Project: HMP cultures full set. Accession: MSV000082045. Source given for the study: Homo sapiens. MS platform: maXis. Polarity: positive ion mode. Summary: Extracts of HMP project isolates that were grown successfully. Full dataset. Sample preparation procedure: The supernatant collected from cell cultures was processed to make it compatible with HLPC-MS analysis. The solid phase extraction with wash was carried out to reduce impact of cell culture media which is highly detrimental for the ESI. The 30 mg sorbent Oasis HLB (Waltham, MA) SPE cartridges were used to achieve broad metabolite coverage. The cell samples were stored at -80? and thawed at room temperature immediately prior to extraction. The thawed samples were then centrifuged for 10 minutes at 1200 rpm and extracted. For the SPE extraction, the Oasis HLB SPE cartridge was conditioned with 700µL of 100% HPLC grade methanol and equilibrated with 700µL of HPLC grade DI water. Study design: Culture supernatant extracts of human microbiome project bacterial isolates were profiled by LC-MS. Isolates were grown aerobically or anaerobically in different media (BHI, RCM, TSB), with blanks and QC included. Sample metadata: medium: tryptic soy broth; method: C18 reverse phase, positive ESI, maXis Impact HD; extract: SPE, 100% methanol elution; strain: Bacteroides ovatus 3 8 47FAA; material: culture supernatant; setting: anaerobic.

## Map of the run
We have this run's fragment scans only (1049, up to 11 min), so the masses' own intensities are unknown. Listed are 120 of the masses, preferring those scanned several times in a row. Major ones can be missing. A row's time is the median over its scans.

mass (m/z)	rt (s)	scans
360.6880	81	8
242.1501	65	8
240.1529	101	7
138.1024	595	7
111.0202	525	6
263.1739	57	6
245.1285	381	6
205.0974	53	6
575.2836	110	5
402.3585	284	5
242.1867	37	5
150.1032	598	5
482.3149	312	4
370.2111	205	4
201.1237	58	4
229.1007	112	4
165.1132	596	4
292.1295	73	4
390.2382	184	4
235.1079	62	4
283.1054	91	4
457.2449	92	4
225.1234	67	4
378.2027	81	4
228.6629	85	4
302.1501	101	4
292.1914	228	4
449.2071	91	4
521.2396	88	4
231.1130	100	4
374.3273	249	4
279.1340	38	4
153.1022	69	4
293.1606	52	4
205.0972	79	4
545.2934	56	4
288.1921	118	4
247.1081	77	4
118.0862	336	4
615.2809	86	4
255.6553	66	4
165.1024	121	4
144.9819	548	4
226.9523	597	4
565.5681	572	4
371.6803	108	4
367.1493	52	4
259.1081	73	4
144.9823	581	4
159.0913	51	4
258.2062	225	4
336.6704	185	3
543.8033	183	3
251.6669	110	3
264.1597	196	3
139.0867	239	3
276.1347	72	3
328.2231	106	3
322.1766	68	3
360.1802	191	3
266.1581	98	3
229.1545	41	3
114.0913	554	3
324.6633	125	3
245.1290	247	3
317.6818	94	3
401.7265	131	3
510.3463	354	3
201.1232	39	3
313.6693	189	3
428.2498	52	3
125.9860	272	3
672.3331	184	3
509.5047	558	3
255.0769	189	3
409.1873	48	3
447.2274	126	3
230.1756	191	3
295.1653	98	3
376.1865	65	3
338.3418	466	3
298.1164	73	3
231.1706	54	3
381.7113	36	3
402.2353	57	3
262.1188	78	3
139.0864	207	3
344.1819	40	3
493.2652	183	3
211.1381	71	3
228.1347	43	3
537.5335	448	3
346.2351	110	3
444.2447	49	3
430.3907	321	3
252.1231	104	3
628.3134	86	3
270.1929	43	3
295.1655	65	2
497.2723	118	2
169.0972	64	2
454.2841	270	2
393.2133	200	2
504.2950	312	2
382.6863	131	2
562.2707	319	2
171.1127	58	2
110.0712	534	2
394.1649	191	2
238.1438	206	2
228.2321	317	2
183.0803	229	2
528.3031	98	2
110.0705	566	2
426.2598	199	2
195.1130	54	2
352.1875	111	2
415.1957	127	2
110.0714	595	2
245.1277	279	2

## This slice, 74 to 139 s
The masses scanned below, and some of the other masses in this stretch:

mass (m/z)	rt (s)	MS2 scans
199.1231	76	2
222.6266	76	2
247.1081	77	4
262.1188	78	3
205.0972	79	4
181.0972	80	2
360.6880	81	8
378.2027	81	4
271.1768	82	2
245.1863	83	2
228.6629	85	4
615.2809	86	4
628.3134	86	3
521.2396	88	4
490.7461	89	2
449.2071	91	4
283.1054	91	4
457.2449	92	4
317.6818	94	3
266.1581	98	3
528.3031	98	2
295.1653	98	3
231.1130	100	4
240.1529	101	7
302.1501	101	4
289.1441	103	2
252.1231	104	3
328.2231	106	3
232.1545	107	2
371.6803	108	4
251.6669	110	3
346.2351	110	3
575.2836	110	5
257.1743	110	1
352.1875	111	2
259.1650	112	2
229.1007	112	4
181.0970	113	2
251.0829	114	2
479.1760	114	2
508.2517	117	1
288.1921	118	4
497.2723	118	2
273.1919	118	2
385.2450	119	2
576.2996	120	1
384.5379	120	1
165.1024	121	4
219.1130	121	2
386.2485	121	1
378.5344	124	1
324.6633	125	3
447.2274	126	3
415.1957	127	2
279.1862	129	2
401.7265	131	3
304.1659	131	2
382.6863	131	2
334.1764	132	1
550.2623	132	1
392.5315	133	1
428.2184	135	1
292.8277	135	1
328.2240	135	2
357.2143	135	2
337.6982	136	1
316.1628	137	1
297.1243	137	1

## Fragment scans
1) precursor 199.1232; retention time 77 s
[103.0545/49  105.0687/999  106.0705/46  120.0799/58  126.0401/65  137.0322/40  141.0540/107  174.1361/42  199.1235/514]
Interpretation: Ion C13H15N2+, likely [M+H]+ of C13H14N2; structure open.
Ranked candidates for C13H14N2 [M+H]+: 1-[(3-methylphenyl)methyl]pyridin-4-imine, Cc1cccc(Cn2ccc(=N)cc2)c1, p=0.14 | 1-[(4-methylphenyl)methyl]pyridin-4-imine, Cc1ccc(Cn2ccc(=N)cc2)cc1, p=0.11 | 1-[(2-methylphenyl)methyl]pyridin-4-imine, Cc1ccccc1Cn1ccc(=N)cc1, p=0.10 | other, p=0.65
Peaks: 199.1235 precursor | 120.0799 C8H10N+ (loss of C5H5N) | 105.0687 C8H9+ (loss of C5H6N2) | 103.0545 C8H7+ (loss of C5H8N2)

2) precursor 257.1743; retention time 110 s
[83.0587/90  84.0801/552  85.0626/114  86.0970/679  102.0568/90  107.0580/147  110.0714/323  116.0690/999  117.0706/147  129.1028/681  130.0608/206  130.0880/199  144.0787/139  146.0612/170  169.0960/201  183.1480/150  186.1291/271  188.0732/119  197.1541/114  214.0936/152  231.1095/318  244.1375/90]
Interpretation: Low-mass fragments fit 86.0970 C5H12N+, 84.0801 C5H10N+.

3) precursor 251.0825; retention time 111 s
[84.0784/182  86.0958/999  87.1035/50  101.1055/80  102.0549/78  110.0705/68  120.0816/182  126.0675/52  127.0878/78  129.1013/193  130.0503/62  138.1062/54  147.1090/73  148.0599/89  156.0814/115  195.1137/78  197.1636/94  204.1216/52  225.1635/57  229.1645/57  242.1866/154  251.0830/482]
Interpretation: Ion C10H16N2NaO2S+, likely [M+Na]+ of C10H16N2O2S; structure open. Another ion of the same compound would help confirm this.
Peaks: 251.0830 precursor | 129.1013 C6H13N2O+ | 120.0816 C8H10N+ | 102.0549 C4H8NO2+ | 86.0958 C5H12N+

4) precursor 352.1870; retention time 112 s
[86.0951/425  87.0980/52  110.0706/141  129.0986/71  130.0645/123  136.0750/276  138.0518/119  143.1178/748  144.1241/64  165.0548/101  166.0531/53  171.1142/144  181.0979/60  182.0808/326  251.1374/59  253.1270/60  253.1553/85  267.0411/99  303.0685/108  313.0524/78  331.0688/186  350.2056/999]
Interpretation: Ion formula C17H26N3O5+; adduct and structure open.
Peaks: 253.1553 C13H21N2O3+ (loss of C4H5NO2) | 251.1374 C13H19N2O3+ | 182.0808 C9H12NO3+ | 165.0548 C9H9O3+ | 143.1178 C7H15N2O+ | 136.0750 C8H10NO+ | 130.0645 C9H8N+ | 110.0706 C5H8N3+ | 86.0951 C5H12N+

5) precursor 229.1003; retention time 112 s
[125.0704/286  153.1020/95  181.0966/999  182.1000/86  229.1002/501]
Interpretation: Comes out with scan 3, and the two masses fit one molecule, C10H16N2O2S, as [M+Na]+ there and [M+H]+ here. Tentatively cyclo(methionylpropyl), CSCCC1NC(=O)C2CCCN2C1=O or a related isomer (C10H16N2O2S, [M+H]+).
Peaks: 229.1002 precursor | 181.0966 C9H13N2O2+ (loss of CH4S) | 153.1020 C8H13N2O+ (loss of C2H4OS) | 125.0704 C6H9N2O+

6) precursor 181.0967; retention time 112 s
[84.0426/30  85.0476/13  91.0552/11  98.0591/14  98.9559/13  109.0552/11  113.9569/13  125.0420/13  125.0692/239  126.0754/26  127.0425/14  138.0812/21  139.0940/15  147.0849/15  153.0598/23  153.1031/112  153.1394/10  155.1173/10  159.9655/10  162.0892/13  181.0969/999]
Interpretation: Ion formula C9H13N2O2+; adduct and structure open. A better scan would help confirm this.

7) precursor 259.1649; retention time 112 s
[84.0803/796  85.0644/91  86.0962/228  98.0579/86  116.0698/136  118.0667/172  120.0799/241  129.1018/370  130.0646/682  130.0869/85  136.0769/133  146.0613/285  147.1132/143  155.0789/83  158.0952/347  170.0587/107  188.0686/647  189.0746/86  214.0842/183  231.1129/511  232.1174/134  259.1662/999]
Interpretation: Ion C12H23N2O4+, likely [M+H]+ of C12H22N2O4; structure open. A better scan would help confirm this.
Ranked candidates for C12H22N2O4 [M+H]+: N6-Cyclopentyloxycarbon-yl-lysine (Cyc), NC(CCCCNC(=O)OC1CCCC1)C(=O)O, p=0.07 | NCCCCC(NC(=O)C1CCOCC1)C(=O)O (in silico), p=0.04 | other, p=0.89
Peaks: 259.1662 precursor | 158.0952 C11H12N+ | 147.1132 C6H15N2O2+ | 130.0869 C6H12NO2+ | 130.0646 C9H8N+ | 129.1018 C6H13N2O+ | 120.0799 C8H10N+ | 116.0698 C5H10NO2+ | 86.0962 C5H12N+ | 85.0644 C5H9O+ | 84.0803 C5H10N+

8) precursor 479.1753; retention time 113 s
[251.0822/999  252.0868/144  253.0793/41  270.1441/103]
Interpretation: Appears at about the same time as scan 5, and together they fit one molecule, C10H16N2O2S, as [M+H]+ there and [2M+Na]+ here. So this ion is probably C20H32N4NaO4S2+.

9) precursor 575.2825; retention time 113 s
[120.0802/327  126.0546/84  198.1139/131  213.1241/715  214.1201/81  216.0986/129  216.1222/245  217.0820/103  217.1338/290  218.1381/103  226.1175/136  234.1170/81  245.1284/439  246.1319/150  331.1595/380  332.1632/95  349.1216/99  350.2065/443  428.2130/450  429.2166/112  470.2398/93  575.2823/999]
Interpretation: Tentatively NC(=O)CCC(NC(=O)C1CCCN1C(=O)C1CCCN1C(=O)C(N)Cc1ccccc1)C(=O)NC(CO)C(=O)O or a related isomer (C27H38N6O8, [M+H]+).
Peaks: 575.2823 precursor | 470.2398 C24H32N5O5+ | 428.2130 C18H30N5O7+ | 350.2065 C18H28N3O4+ | 331.1595 C13H23N4O6+ | 245.1284 C14H17N2O2+ | 234.1170 C7H16N5O4+ | 226.1175 C10H16N3O3+ | 217.1338 C13H17N2O+ | 213.1241 C10H17N2O3+ | 198.1139 C13H14N2+• | 126.0546 C6H8NO2+ | 120.0802 C8H10N+

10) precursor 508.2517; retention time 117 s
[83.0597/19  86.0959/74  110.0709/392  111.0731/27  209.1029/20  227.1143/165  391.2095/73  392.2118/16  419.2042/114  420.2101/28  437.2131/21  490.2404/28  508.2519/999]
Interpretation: Ion C22H34N7O7+, likely [M+H]+ of C22H33N7O7; structure open.
Ranked candidates for C22H33N7O7 [M+H]+: CC(C)CC(NC(=O)CNC(=O)C1CCC(=O)N1)C(=O)NC(Cc1cnc[nH]1)C(=O)NC(C)C(=O)O (in silico), p=0.12 | CCC(C)C(NC(=O)CNC(=O)C1CCC(=O)N1)C(=O)NC(Cc1cnc[nH]1)C(=O)NC(C)C(=O)O (in silico), p=0.07 | other, p=0.81
Peaks: 508.2519 precursor | 490.2404 C22H32N7O6+ (loss of H2O) | 437.2131 C19H29N6O6+ (loss of C3H5NO) | 419.2042 C19H27N6O5+ (loss of C3H7NO2) | 209.1029 C9H13N4O2+ | 110.0709 C5H8N3+ | 86.0959 C5H12N+ | 83.0597 C4H7N2+

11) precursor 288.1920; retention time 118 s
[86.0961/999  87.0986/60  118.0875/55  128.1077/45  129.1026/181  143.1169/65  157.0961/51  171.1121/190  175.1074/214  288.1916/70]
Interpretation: Tentatively Ile-Gly-Val, CCC(C)C(N)C(=O)NCC(=O)NC(C(=O)O)C(C)C or a related isomer (C13H25N3O4, [M+H]+). Likely class: Polypeptides.
Peaks: 288.1916 precursor | 175.1074 C7H15N2O3+ | 171.1121 C8H15N2O2+ | 157.0961 C7H13N2O2+ | 143.1169 C7H15N2O+ | 129.1026 C6H13N2O+ | 128.1077 C7H14NO+ | 86.0961 C5H12N+

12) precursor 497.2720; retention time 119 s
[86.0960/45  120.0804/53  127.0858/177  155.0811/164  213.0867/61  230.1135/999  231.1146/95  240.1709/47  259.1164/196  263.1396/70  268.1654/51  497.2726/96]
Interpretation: Tentatively CCC(C)C(NC(=O)C1CCCN1C(=O)CN)C(=O)N1CCCC1C(=O)NC(CC(N)=O)C(=O)O or a related isomer (C22H36N6O7, [M+H]+). Likely class: Polypeptides.
Peaks: 497.2726 precursor | 268.1654 C13H22N3O3+ | 263.1396 C14H19N2O3+ | 240.1709 C12H22N3O2+ | 230.1135 C9H16N3O4+ | 155.0811 C7H11N2O2+ | 127.0858 C6H11N2O+ | 120.0804 C8H10N+ | 86.0960 C5H12N+

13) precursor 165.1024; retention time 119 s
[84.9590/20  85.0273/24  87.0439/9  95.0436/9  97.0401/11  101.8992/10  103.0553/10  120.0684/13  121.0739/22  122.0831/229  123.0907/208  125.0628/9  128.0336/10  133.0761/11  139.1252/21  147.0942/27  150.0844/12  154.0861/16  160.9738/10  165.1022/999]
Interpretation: Ion C9H13N2O+, likely [M+H]+ of C9H12N2O; structure open. A better scan would help confirm this.
Peaks: 165.1022 precursor | 133.0761 C8H9N2+ (loss of CH4O) | 123.0907 C7H11N2+ (loss of C2H2O) | 122.0831 C7H10N2+• | 97.0401 C4H5N2O+ (loss of C5H8)

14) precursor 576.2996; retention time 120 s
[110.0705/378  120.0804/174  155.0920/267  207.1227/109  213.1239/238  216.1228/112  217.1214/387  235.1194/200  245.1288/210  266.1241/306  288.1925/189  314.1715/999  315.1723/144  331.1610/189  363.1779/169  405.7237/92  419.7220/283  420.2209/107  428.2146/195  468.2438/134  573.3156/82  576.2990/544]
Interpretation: Best ion formula, uncertain: C28H42N5O8+. A better scan would help confirm this.
Peaks: 576.2990 precursor | 468.2438 C21H34N5O7+ | 420.2209 C20H30N5O5+ | 363.1779 C20H27O6+ | 331.1610 C13H23N4O6+ | 245.1288 C14H17N2O2+ | 217.1214 C14H17O2+ | 213.1239 C10H17N2O3+ | 155.0920 C6H11N4O+ | 120.0804 C8H10N+ | 110.0705 C5H8N3+

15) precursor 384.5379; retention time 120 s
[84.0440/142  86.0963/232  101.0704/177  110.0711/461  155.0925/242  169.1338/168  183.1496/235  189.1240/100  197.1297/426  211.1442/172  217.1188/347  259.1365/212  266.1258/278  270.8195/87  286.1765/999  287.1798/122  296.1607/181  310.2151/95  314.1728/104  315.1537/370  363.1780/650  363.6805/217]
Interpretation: Low-mass fragments fit 169.1338 C9H17N2O+, 101.0704 C4H9N2O+, 86.0963 C5H12N+, 84.0440 C4H6NO+.

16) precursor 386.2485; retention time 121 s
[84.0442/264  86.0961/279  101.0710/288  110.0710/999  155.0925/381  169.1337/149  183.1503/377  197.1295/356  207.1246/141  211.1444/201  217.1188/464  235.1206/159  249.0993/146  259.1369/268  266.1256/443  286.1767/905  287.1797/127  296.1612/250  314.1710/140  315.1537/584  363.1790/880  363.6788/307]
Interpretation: Best ion formula, uncertain: C18H33N4O5+. The selected precursor is its M+1 isotope peak.

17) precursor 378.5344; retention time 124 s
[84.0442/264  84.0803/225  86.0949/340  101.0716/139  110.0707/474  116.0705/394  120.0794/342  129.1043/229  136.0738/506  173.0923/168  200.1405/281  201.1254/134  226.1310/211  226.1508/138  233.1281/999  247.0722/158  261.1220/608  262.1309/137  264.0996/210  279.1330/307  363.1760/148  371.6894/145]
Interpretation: Low-mass fragments fit 116.0705 C5H10NO2+, 101.0716 C4H9N2O+, 86.0949 C5H12N+, 84.0803 C5H10N+, 84.0442 C4H6NO+.

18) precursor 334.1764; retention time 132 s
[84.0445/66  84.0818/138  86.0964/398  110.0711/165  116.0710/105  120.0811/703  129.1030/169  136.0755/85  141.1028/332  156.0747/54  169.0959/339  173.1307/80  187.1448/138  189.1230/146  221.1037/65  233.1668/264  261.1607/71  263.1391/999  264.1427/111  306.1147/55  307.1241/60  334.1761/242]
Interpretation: [M+H]+ of C17H23N3O4; probably Ala-Pro-Phe, CC(N)C(=O)N1CCCC1C(=O)NC(Cc1ccccc1)C(=O)O or a near isomer. Likely class: Polypeptides.
Peaks: 334.1761 precursor | 263.1391 C14H19N2O3+ (loss of C3H5NO) | 261.1607 C15H21N2O2+ (loss of C2H3NO2) | 189.1230 C8H17N2O3+ | 187.1448 C9H19N2O2+ | 173.1307 C13H17+ | 169.0959 C8H13N2O2+ | 141.1028 C7H13N2O+ | 136.0755 C8H10NO+ | 129.1030 C6H13N2O+ | 120.0811 C8H10N+ | 116.0710 C5H10NO2+ | 110.0711 C5H8N3+ | 86.0964 C5H12N+ | 84.0445 C4H6NO+

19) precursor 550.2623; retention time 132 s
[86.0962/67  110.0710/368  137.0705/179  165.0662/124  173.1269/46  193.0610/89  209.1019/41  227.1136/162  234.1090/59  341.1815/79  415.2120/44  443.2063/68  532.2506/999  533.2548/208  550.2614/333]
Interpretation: Precursor loses H2O to 532.2506. Low-mass fragments fit 86.0962 C5H12N+.

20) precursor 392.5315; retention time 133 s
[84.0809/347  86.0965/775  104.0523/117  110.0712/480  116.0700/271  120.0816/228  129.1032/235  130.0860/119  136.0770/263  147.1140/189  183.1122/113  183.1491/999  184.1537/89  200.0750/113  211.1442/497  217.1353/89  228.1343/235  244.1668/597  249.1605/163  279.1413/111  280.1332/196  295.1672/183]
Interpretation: Low-mass fragments fit 120.0816 C8H10N+, 116.0700 C5H10NO2+, 86.0965 C5H12N+, 84.0809 C5H10N+.

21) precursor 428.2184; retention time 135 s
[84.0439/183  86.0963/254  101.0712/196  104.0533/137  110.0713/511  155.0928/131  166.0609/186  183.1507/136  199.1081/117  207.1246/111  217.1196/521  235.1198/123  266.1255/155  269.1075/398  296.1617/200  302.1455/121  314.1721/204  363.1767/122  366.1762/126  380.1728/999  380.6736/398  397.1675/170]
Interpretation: Low-mass fragments fit 101.0712 C4H9N2O+, 86.0963 C5H12N+, 84.0439 C4H6NO+.

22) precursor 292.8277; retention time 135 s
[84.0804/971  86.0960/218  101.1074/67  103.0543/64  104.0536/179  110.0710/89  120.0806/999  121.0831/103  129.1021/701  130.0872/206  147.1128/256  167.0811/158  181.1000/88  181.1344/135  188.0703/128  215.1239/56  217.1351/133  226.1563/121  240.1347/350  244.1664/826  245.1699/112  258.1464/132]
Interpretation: Low-mass fragments fit 86.0960 C5H12N+, 84.0804 C5H10N+.

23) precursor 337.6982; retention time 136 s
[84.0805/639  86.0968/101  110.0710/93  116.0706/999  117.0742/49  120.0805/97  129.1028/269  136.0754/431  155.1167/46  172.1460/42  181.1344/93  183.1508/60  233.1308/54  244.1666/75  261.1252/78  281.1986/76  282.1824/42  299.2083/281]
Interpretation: Low-mass fragments fit 129.1028 C6H13N2O+, 120.0805 C8H10N+, 116.0706 C5H10NO2+, 86.0968 C5H12N+, 84.0805 C5H10N+.

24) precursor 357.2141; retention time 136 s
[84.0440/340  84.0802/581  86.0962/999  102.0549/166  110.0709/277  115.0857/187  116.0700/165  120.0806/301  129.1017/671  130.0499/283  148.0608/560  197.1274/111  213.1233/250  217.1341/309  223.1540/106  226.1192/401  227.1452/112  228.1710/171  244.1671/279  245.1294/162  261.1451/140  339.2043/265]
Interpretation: Best ion formula, uncertain: C16H29N4O5+.
Peaks: 261.1451 C11H21N2O5+ (loss of C5H8N2) | 245.1294 C14H17N2O2+ | 217.1341 C13H17N2O+ | 213.1233 C10H17N2O3+ | 197.1274 C10H17N2O2+ | 148.0608 C5H10NO4+ | 130.0499 C5H8NO3+ | 129.1017 C6H13N2O+ | 120.0806 C8H10N+ | 116.0700 C5H10NO2+ | 115.0857 C5H11N2O+ | 110.0709 C5H8N3+ | 102.0549 C4H8NO2+ | 86.0962 C5H12N+ | 84.0802 C5H10N+ | 84.0440 C4H6NO+

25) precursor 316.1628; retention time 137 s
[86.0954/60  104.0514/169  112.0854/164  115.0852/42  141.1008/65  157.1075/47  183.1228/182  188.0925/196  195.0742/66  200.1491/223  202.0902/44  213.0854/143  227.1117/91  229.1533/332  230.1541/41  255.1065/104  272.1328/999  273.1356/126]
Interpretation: Low-mass fragments fit 86.0954 C5H12N+.

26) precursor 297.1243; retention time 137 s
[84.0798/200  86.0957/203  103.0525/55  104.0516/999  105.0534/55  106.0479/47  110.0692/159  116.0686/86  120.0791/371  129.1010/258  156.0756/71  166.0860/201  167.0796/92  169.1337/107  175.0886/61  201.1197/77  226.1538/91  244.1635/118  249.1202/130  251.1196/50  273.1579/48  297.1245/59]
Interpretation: Tentatively H-Met-Phe-OH, CSCCC(N)C(=O)NC(Cc1ccccc1)C(=O)O or a related isomer (C14H20N2O3S, [M+H]+). Likely class: Carboxylic acids and derivatives.
Peaks: 297.1245 precursor | 251.1196 C13H19N2OS+ (loss of CH2O2) | 175.0886 C7H15N2OS+ | 169.1337 C9H17N2O+ | 167.0796 C8H11N2O2+ | 166.0860 C9H12NO2+ | 129.1010 C6H13N2O+ | 120.0791 C8H10N+ | 104.0516 C4H10NS+ | 86.0957 C5H12N+ | 84.0798 C5H10N+

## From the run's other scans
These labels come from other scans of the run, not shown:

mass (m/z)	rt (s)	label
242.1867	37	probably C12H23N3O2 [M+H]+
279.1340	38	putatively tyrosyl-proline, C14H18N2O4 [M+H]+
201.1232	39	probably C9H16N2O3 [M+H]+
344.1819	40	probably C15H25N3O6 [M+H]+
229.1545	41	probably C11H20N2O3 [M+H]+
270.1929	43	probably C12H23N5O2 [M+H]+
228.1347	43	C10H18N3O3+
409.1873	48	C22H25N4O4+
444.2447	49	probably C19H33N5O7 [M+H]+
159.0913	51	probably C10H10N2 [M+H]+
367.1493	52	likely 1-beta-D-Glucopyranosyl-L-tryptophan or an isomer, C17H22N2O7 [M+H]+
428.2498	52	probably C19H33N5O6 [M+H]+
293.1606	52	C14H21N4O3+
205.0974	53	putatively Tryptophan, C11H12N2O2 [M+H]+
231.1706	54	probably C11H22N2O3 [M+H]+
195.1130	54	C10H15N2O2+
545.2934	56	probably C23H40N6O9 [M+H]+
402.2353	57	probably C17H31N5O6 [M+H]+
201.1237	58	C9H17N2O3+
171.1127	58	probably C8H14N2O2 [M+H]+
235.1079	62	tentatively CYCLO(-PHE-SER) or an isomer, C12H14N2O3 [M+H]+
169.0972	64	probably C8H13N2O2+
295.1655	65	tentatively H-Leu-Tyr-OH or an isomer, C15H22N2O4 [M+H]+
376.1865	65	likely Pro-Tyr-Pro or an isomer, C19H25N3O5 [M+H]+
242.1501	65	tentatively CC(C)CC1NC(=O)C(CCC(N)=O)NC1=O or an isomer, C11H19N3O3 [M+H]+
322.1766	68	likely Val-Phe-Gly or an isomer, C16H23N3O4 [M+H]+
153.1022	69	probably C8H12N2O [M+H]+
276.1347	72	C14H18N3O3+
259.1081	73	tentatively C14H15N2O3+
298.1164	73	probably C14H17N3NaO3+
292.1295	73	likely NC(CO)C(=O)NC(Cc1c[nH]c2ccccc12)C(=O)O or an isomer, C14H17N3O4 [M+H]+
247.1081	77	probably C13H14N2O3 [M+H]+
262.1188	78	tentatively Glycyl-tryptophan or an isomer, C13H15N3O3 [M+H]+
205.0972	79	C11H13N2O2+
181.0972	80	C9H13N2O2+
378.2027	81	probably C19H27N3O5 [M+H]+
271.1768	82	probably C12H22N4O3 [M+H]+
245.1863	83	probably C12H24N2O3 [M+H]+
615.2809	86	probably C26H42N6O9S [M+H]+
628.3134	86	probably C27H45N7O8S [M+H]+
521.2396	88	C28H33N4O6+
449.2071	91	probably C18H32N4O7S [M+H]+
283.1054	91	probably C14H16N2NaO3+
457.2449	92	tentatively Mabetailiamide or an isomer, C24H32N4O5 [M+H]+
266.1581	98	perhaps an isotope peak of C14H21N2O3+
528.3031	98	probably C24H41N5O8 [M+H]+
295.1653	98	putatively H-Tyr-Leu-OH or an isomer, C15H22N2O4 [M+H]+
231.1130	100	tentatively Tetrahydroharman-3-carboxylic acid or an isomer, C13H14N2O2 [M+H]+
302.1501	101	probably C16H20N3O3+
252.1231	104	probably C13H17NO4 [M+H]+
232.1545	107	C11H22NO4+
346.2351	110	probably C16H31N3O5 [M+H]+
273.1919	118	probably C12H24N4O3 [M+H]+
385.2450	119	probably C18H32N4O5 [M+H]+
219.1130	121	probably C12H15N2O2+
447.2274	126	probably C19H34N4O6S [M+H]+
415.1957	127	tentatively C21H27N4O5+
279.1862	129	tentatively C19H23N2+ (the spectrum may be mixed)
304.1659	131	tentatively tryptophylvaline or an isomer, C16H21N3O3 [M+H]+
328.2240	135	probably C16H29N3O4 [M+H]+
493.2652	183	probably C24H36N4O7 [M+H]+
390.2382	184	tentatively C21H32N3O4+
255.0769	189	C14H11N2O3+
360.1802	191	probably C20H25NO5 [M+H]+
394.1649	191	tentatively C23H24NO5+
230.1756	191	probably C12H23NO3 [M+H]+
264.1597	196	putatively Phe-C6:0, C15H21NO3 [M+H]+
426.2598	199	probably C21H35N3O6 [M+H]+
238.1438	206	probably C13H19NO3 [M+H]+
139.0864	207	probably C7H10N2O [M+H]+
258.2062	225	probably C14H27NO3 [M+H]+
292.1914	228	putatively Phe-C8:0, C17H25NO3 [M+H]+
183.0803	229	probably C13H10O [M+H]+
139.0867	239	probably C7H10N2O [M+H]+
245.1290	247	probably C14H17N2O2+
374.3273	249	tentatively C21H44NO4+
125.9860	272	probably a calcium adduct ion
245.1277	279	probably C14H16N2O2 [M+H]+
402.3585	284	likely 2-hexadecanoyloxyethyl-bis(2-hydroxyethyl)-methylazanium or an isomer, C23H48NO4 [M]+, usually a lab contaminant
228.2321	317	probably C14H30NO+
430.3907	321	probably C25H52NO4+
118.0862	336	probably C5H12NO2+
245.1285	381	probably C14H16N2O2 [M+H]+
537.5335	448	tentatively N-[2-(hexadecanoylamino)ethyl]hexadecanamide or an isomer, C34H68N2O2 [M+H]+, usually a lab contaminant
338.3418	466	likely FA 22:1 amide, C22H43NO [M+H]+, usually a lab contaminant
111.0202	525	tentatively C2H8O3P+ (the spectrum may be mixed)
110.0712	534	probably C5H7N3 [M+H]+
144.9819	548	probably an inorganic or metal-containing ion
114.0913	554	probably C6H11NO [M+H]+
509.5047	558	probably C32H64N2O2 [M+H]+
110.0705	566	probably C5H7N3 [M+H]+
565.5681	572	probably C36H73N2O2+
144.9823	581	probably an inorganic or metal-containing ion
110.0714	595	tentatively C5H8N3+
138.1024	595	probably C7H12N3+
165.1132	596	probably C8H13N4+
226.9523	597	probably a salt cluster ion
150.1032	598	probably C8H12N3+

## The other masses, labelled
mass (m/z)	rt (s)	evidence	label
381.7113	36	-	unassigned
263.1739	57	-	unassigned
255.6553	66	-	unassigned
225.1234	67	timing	probably [M+H-NH3]+ of the molecule that gives 242.1501 (tentatively CC(C)CC1NC(=O)C(CCC(N)=O)NC1=O or an isomer)
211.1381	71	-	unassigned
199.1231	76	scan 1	probably C13H14N2 [M+H]+
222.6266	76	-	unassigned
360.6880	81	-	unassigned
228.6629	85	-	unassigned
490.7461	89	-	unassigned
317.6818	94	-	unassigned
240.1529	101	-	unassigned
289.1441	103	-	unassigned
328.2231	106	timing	probably [M+H-H2O]+ of the molecule that gives 346.2351 (C16H31N3O5)
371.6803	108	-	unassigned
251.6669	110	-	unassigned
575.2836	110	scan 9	tentatively NC(=O)CCC(NC(=O)C1CCCN1C(=O)C1CCCN1C(=O)C(N)Cc1ccccc1)C(=O)NC(CO)C(=O)O or an isomer, C27H38N6O8 [M+H]+
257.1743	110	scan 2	unassigned
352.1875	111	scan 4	C17H26N3O5+
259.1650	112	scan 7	probably C12H22N2O4 [M+H]+
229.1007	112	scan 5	tentatively cyclo(methionylpropyl) or an isomer, C10H16N2O2S [M+H]+
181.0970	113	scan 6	probably C9H13N2O2+
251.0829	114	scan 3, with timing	probably [M+Na]+ of the molecule that gives 229.1007 (tentatively cyclo(methionylpropyl) or an isomer)
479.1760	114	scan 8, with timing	probably [2M+Na]+ of the molecule that gives 229.1007 (tentatively cyclo(methionylpropyl) or an isomer)
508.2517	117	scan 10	probably C22H33N7O7 [M+H]+
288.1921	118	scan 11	tentatively Ile-Gly-Val or an isomer, C13H25N3O4 [M+H]+
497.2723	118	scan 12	tentatively CCC(C)C(NC(=O)C1CCCN1C(=O)CN)C(=O)N1CCCC1C(=O)NC(CC(N)=O)C(=O)O or an isomer, C22H36N6O7 [M+H]+
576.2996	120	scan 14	tentatively C28H42N5O8+
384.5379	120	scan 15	unassigned
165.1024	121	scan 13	probably C9H12N2O [M+H]+
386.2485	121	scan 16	perhaps an isotope peak of C18H33N4O5+
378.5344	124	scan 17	unassigned
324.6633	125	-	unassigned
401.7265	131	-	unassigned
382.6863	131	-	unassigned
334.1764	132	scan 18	likely Ala-Pro-Phe or an isomer, C17H23N3O4 [M+H]+
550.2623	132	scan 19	unassigned
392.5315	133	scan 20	unassigned
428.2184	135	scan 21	unassigned
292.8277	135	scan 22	unassigned
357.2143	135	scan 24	tentatively C16H29N4O5+
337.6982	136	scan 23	unassigned
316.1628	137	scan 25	unassigned
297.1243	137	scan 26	tentatively H-Met-Phe-OH or an isomer, C14H20N2O3S [M+H]+
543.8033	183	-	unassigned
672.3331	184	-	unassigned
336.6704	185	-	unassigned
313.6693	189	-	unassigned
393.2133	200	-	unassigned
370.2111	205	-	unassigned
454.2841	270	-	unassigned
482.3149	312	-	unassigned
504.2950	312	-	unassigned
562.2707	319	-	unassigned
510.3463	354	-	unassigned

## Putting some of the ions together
- At 65 s, 2 masses probably come from one molecule, tentatively CC(C)CC1NC(=O)C(CCC(N)=O)NC1=O or an isomer (C11H19N3O3): 242.1501 [M+H]+ and 225.1234 [M+H-NH3]+.
- At 110 s, 2 masses probably come from one molecule, C16H31N3O5: 346.2351 [M+H]+ and 328.2231 [M+H-H2O]+.
- At 112 s, 3 masses probably come from one molecule, tentatively cyclo(methionylpropyl) or an isomer (C10H16N2O2S): 229.1007 [M+H]+, 251.0829 [M+Na]+ and 479.1760 [2M+Na]+.